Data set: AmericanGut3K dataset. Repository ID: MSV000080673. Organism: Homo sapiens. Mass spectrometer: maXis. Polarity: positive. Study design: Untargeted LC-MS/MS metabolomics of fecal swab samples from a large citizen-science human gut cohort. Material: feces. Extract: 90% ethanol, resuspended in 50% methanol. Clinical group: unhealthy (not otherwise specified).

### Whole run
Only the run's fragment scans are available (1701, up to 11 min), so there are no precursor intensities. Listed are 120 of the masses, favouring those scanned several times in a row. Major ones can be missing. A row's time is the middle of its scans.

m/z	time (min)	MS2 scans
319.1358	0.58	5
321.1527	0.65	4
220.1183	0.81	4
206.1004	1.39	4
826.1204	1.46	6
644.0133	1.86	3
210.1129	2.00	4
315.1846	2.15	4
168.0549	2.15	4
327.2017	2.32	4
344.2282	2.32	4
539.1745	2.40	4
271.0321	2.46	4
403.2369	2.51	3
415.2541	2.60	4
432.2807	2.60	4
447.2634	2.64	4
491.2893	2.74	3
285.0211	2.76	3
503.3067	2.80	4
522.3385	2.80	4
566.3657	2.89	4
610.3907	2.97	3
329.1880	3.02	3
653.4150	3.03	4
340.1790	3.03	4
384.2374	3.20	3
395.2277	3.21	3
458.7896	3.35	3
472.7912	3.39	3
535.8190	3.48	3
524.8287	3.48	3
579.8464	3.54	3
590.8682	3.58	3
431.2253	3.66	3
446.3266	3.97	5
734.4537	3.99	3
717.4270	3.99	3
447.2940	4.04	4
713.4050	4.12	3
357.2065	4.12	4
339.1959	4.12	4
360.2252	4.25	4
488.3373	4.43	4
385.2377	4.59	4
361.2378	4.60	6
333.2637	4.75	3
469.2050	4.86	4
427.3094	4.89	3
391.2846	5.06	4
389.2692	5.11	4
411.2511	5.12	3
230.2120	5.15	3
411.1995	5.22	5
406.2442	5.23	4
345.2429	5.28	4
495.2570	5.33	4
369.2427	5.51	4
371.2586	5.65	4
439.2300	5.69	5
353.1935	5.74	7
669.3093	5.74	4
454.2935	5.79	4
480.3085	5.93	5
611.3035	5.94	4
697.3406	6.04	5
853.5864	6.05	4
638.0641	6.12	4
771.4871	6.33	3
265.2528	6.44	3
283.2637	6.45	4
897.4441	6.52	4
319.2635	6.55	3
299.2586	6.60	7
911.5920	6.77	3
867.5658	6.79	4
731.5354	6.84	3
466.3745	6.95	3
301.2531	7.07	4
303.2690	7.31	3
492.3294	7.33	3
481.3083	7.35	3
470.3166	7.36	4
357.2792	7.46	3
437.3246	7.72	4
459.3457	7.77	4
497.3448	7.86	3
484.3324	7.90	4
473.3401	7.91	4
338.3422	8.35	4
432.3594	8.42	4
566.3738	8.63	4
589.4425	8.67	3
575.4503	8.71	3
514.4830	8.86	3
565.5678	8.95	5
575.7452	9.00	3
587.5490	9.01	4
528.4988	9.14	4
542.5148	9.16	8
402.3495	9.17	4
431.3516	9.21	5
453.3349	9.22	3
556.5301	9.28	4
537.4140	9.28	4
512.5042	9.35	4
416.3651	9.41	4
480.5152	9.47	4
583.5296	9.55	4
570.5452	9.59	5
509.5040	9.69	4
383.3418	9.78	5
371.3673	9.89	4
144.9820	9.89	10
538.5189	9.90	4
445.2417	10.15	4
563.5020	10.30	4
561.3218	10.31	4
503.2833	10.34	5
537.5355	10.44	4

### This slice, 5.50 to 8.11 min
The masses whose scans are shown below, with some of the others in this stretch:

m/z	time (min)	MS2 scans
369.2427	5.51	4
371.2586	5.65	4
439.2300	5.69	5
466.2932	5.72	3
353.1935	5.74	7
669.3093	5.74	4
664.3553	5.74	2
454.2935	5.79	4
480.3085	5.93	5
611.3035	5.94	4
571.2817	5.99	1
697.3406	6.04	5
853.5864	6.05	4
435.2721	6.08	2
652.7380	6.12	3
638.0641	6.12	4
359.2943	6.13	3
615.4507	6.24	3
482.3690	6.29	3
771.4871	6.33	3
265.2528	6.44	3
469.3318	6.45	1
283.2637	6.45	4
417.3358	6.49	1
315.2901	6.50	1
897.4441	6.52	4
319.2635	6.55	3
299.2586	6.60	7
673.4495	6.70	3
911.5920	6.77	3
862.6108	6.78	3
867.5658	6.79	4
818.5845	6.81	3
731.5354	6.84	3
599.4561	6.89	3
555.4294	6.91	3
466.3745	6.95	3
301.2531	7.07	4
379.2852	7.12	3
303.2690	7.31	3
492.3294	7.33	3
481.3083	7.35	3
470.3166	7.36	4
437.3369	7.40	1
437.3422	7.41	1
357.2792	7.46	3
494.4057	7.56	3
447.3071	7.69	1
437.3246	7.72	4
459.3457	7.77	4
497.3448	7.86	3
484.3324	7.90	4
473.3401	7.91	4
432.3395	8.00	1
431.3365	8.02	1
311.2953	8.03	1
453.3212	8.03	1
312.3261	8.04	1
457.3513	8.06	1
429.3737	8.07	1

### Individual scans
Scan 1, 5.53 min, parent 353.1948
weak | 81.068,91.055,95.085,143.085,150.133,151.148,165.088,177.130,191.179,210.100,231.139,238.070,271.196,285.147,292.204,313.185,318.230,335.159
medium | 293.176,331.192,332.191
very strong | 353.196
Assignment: The ion is C17H30NaO6+. A better scan would help confirm this.

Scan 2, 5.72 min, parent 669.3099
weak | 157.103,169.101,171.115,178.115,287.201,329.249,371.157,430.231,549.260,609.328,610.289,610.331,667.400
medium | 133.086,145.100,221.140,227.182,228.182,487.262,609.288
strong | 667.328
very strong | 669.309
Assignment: Best ion formula, uncertain: C31H50NaO14+. A better scan would help confirm this.

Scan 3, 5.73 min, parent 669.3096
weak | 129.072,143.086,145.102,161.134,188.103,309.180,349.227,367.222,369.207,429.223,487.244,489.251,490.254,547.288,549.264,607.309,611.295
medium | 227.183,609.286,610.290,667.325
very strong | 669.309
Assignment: Best ion formula, uncertain: C31H50NaO14+.
Peak formulas, by exact mass: 669.309 = precursor | 609.286 = C29H46NaO12+ (C2H4O2 lost) | 607.309 = C30H48NaO11+ (CH2O3 lost) | 549.264 = C27H42NaO10+ | 490.254 = C25H39NaO8+• | 489.251 = C20H41O13+ | 429.223 = C23H34NaO6+ | 367.222 = C22H32NaO3+ | 145.102 = C11H13+ | 143.086 = C11H11+

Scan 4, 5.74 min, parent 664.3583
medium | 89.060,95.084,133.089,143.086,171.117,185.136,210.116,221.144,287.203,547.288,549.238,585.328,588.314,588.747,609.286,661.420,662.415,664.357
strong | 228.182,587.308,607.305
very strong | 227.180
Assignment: Best ion formula, uncertain: C31H54NO14+. Another ion of the same compound would help confirm this.
Peak formulas, by exact mass: 664.357 = precursor | 587.308 = C29H47O12+ (C2H7NO2 lost) | 585.328 = C30H49O11+ (CH5NO3 lost) | 549.238 = C24H39NO13+• | 547.288 = C30H43O9+ | 227.180 = C17H23+ | 171.117 = C13H15+ | 143.086 = C11H11+ | 89.060 = C4H9O2+

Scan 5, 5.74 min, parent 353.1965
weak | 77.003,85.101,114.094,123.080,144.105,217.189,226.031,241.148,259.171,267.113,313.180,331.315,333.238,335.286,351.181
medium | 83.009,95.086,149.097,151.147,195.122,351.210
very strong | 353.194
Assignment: Best ion formula, uncertain: C19H29O6+. A better scan would help confirm this.

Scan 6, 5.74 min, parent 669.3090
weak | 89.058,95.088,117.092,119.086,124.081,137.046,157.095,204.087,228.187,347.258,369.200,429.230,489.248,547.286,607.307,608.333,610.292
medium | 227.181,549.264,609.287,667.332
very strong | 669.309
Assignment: Best ion formula, uncertain: C31H50NaO14+.
Peak formulas, by exact mass: 669.309 = precursor | 610.292 = C29H47NaO12+• | 609.287 = C29H46NaO12+ (C2H4O2 lost) | 607.307 = C30H48NaO11+ (CH2O3 lost) | 549.264 = C27H42NaO10+ | 489.248 = C25H38NaO8+ | 429.230 = C18H37O11+ | 347.258 = C22H35O3+ | 228.187 = C17H24+• | 227.181 = C17H23+ | 119.086 = C9H11+

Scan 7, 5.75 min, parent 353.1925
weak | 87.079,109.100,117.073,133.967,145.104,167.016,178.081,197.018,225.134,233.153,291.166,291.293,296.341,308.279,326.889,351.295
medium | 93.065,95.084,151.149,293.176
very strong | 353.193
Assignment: Best ion formula, uncertain: C17H30NaO6+. A better scan would help confirm this.

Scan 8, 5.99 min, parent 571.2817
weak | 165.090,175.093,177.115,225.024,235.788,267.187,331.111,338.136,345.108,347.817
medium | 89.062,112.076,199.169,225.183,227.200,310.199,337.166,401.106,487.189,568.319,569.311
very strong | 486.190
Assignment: Ion C34H39N2O6+, likely [M+H]+ of C34H38N2O6; structure open. Likely class: Benzodioxoles. A better scan would help confirm this.
Peak formulas, by exact mass: 486.190 = C29H28NO6+ (C5H11N lost) | 345.108 = C17H17N2O6+ | 310.199 = C17H28NO4+ | 227.200 = C14H27O2+ | 225.183 = C14H25O2+ | 199.169 = C12H23O2+ | 165.090 = C10H13O2+ | 112.076 = C6H10NO+
Possible structures for C34H38N2O6 [M+H]+ (probability): O=C(C1C=CC(c2ccc3c(c2)OCO3)C(C=Cc2ccc3c(c2)OCO3)C1C(=O)N1CCCCC1)N1CCCCC1: 0.23 | O=C(C1C=CC(c2ccc3c(c2)OCO3)C(C(=O)N2CCCCC2)C1C=Cc1ccc2c(c1)OCO2)N1CCCCC1: 0.10 | Pipercyclobutanamide A(rel), O=C(C=CC1C(C=Cc2ccc3c(c2)OCO3)C(C(=O)N2CCCCC2)C1c1ccc2c(c1)OCO2)N1CCCCC1: 0.04 | O=C(C=CC1C(c2ccc3c(c2)OCO3)C=CC(C(=O)N2CCCCC2)C1c1ccc2c(c1)OCO2)N1CCCCC1: 0.04 | something else: 0.59

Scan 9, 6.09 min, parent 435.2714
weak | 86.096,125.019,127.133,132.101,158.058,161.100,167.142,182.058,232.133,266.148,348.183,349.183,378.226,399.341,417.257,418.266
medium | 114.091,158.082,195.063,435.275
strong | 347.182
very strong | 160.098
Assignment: By mass alone: 158.082 C7H12NO3+, 86.096 C5H12N+.

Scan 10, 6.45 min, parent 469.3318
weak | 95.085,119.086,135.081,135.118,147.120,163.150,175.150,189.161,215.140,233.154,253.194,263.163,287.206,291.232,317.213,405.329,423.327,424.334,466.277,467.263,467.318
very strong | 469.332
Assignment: The ion is C30H45O4+.

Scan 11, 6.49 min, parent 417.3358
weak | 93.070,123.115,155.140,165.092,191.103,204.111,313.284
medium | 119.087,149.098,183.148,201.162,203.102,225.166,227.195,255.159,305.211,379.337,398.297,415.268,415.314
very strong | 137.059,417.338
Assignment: Best ion formula, uncertain: C27H45O3+.

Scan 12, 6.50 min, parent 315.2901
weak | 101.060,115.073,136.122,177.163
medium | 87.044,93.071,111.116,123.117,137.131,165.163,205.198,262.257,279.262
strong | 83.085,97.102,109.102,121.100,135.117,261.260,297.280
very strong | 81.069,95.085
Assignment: Ion C19H39O3+, likely [M+H]+ of C19H38O3; structure open.
Peak formulas, by exact mass: 297.280 = C19H37O2+ (H2O lost) | 165.163 = C12H21+ | 135.117 = C10H15+ | 123.117 = C9H15+ | 111.116 = C8H15+ | 109.102 = C8H13+ | 101.060 = C5H9O2+ | 97.102 = C7H13+ | 95.085 = C7H11+ | 93.071 = C7H9+ | 87.044 = C4H7O2+ | 83.085 = C6H11+ | 81.069 = C6H9+

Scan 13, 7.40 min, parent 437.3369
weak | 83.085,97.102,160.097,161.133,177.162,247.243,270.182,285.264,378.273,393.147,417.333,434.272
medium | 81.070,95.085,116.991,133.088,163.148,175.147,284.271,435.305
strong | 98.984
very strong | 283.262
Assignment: By mass alone: 163.148 C12H19+, 160.097 C7H14NO3+, 95.085 C7H11+, 83.085 C6H11+, 81.070 C6H9+.

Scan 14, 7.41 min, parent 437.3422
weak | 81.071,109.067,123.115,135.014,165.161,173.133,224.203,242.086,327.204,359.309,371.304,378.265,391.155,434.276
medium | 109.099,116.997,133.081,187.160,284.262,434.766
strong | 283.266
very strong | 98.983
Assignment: Best ion formula, uncertain: C30H45O2+. A better scan would help confirm this.

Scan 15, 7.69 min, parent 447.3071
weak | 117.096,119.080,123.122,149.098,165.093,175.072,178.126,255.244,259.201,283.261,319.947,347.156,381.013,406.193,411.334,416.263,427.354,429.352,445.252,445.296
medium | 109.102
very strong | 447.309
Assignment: Best ion formula, uncertain: C27H43O5+. A better scan would help confirm this.

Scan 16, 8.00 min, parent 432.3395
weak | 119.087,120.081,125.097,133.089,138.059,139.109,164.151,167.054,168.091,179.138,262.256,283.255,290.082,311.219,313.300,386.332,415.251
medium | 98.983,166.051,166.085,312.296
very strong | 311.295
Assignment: Best ion formula, uncertain: C24H47O6+. The selected precursor is its M+1 isotope peak.

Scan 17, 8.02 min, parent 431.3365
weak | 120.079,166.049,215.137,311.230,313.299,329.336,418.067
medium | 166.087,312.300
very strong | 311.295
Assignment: [M+H]+ of C24H46O6; a weak lead is 2-[2-(2-octadecanoyloxyethoxy)ethoxy]acetic acid, CCCCCCCCCCCCCCCCCC(=O)OCCOCCOCC(=O)O or something close to it.
Peak formulas, by exact mass: 311.295 = C20H39O2+

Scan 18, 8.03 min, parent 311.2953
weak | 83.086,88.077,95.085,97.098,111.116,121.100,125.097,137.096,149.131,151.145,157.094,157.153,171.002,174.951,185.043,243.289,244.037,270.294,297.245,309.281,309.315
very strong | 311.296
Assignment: Ion C20H39O2+, likely [M+H]+ of C20H38O2; structure open.

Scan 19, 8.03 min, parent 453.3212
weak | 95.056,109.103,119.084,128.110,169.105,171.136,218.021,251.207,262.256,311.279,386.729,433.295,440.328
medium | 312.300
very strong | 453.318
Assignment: Appears at about the same time as scan 17, and the two masses fit one molecule, C24H46O6, as [M+H]+ there and [M+Na]+ here. Without that clue: Best ion formula, uncertain: C26H45O6+. A better scan would help confirm this.

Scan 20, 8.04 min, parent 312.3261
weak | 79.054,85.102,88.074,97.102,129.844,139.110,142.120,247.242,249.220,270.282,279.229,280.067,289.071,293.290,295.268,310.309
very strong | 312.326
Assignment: Best ion formula, uncertain: C20H42NO+.

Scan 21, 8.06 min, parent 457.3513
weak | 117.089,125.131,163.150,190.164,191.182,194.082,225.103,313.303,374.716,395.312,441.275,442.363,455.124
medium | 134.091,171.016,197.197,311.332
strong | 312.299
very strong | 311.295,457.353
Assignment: Best ion formula, uncertain: C26H49O6+. A better scan would help confirm this.
Peak formulas, by exact mass: 457.353 = precursor | 311.332 = C21H43O+ | 311.295 = C20H39O2+

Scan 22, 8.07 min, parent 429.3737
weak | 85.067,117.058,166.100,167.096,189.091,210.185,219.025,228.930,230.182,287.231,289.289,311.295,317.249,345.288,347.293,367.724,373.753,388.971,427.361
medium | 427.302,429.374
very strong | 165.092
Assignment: The ion is C29H49O2+. A better scan would help confirm this.
Peak formulas, by exact mass: 429.374 = precursor | 347.293 = C23H39O2+ (C6H10 lost) | 317.249 = C21H33O2+ | 311.295 = C20H39O2+ | 289.289 = C21H37+ | 189.091 = C12H13O2+ | 165.092 = C10H13O2+

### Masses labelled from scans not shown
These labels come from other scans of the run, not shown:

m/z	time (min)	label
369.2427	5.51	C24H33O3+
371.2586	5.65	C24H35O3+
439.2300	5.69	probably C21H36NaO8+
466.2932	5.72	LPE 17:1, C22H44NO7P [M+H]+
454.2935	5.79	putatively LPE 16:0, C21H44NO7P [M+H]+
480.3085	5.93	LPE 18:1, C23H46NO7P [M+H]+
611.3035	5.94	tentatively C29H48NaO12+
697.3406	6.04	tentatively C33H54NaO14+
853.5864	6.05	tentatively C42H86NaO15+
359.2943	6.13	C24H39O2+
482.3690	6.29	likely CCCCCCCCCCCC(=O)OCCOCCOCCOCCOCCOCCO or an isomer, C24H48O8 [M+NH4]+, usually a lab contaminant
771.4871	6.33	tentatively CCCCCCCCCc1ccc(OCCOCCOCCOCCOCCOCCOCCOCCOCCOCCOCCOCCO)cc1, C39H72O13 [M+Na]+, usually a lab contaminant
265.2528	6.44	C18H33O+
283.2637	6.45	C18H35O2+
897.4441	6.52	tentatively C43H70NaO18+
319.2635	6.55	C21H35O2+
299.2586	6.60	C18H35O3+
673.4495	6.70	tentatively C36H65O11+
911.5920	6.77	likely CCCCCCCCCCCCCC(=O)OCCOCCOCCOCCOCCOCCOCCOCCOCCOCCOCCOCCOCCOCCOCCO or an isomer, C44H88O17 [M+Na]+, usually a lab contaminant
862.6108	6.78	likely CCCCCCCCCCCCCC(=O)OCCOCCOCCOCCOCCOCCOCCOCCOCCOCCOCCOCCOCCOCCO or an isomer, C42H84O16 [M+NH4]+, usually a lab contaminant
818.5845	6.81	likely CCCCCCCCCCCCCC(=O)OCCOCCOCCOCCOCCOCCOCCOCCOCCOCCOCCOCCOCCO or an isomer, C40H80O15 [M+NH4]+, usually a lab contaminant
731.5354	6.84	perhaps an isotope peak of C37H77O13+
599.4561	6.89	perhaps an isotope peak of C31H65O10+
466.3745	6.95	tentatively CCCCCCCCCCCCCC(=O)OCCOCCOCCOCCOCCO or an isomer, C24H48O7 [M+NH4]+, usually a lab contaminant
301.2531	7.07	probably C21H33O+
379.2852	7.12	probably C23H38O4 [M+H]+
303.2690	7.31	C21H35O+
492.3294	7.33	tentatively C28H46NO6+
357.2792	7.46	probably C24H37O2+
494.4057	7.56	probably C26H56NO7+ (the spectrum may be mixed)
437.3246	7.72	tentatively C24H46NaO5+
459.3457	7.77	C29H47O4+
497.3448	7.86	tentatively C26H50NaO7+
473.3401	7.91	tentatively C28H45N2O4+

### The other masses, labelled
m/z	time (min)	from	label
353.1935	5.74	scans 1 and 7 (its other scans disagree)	probably C17H30NaO6+
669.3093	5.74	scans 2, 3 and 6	tentatively C31H50NaO14+
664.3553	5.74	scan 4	tentatively C31H54NO14+
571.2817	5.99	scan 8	probably C34H38N2O6 [M+H]+
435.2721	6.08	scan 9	not assigned
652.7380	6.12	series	likely a PEG-type polymer or detergent, in a series with steps of C2H4O
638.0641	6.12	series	likely a PEG-type polymer or detergent, in a series with steps of C2H4O
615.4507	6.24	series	likely a PEG-type polymer or detergent, in a series with steps of C2H4O
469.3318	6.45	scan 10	probably C30H45O4+
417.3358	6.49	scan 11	tentatively C27H45O3+
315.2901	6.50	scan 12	probably C19H38O3 [M+H]+
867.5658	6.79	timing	probably [M+Na]+ of the molecule that gives 862.6108 (C42H84O16), usually a lab contaminant
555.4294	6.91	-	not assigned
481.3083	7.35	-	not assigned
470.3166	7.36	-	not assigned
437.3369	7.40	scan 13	not assigned
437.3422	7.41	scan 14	tentatively C30H45O2+
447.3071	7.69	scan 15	tentatively C27H43O5+
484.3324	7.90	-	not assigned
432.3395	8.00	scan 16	perhaps an isotope peak of C24H47O6+
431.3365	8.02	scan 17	tentatively 2-[2-(2-octadecanoyloxyethoxy)ethoxy]acetic acid or an isomer, C24H46O6 [M+H]+, usually a lab contaminant
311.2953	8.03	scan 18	probably C20H38O2 [M+H]+
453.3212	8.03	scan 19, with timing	tentatively C26H45O6+, though it may just be [M+Na]+ of the molecule that gives 431.3365 (C24H46O6), usually a lab contaminant
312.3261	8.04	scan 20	tentatively C20H42NO+
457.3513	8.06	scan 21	tentatively C26H49O6+
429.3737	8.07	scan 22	probably C29H49O2+

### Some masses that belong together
- At 6.78 min, 2 masses probably come from one molecule, likely CCCCCCCCCCCCCC(=O)OCCOCCOCCOCCOCCOCCOCCOCCOCCOCCOCCOCCOCCOCCO or an isomer (C42H84O16), usually a lab contaminant: 862.6108 [M+NH4]+ and 867.5658 [M+Na]+.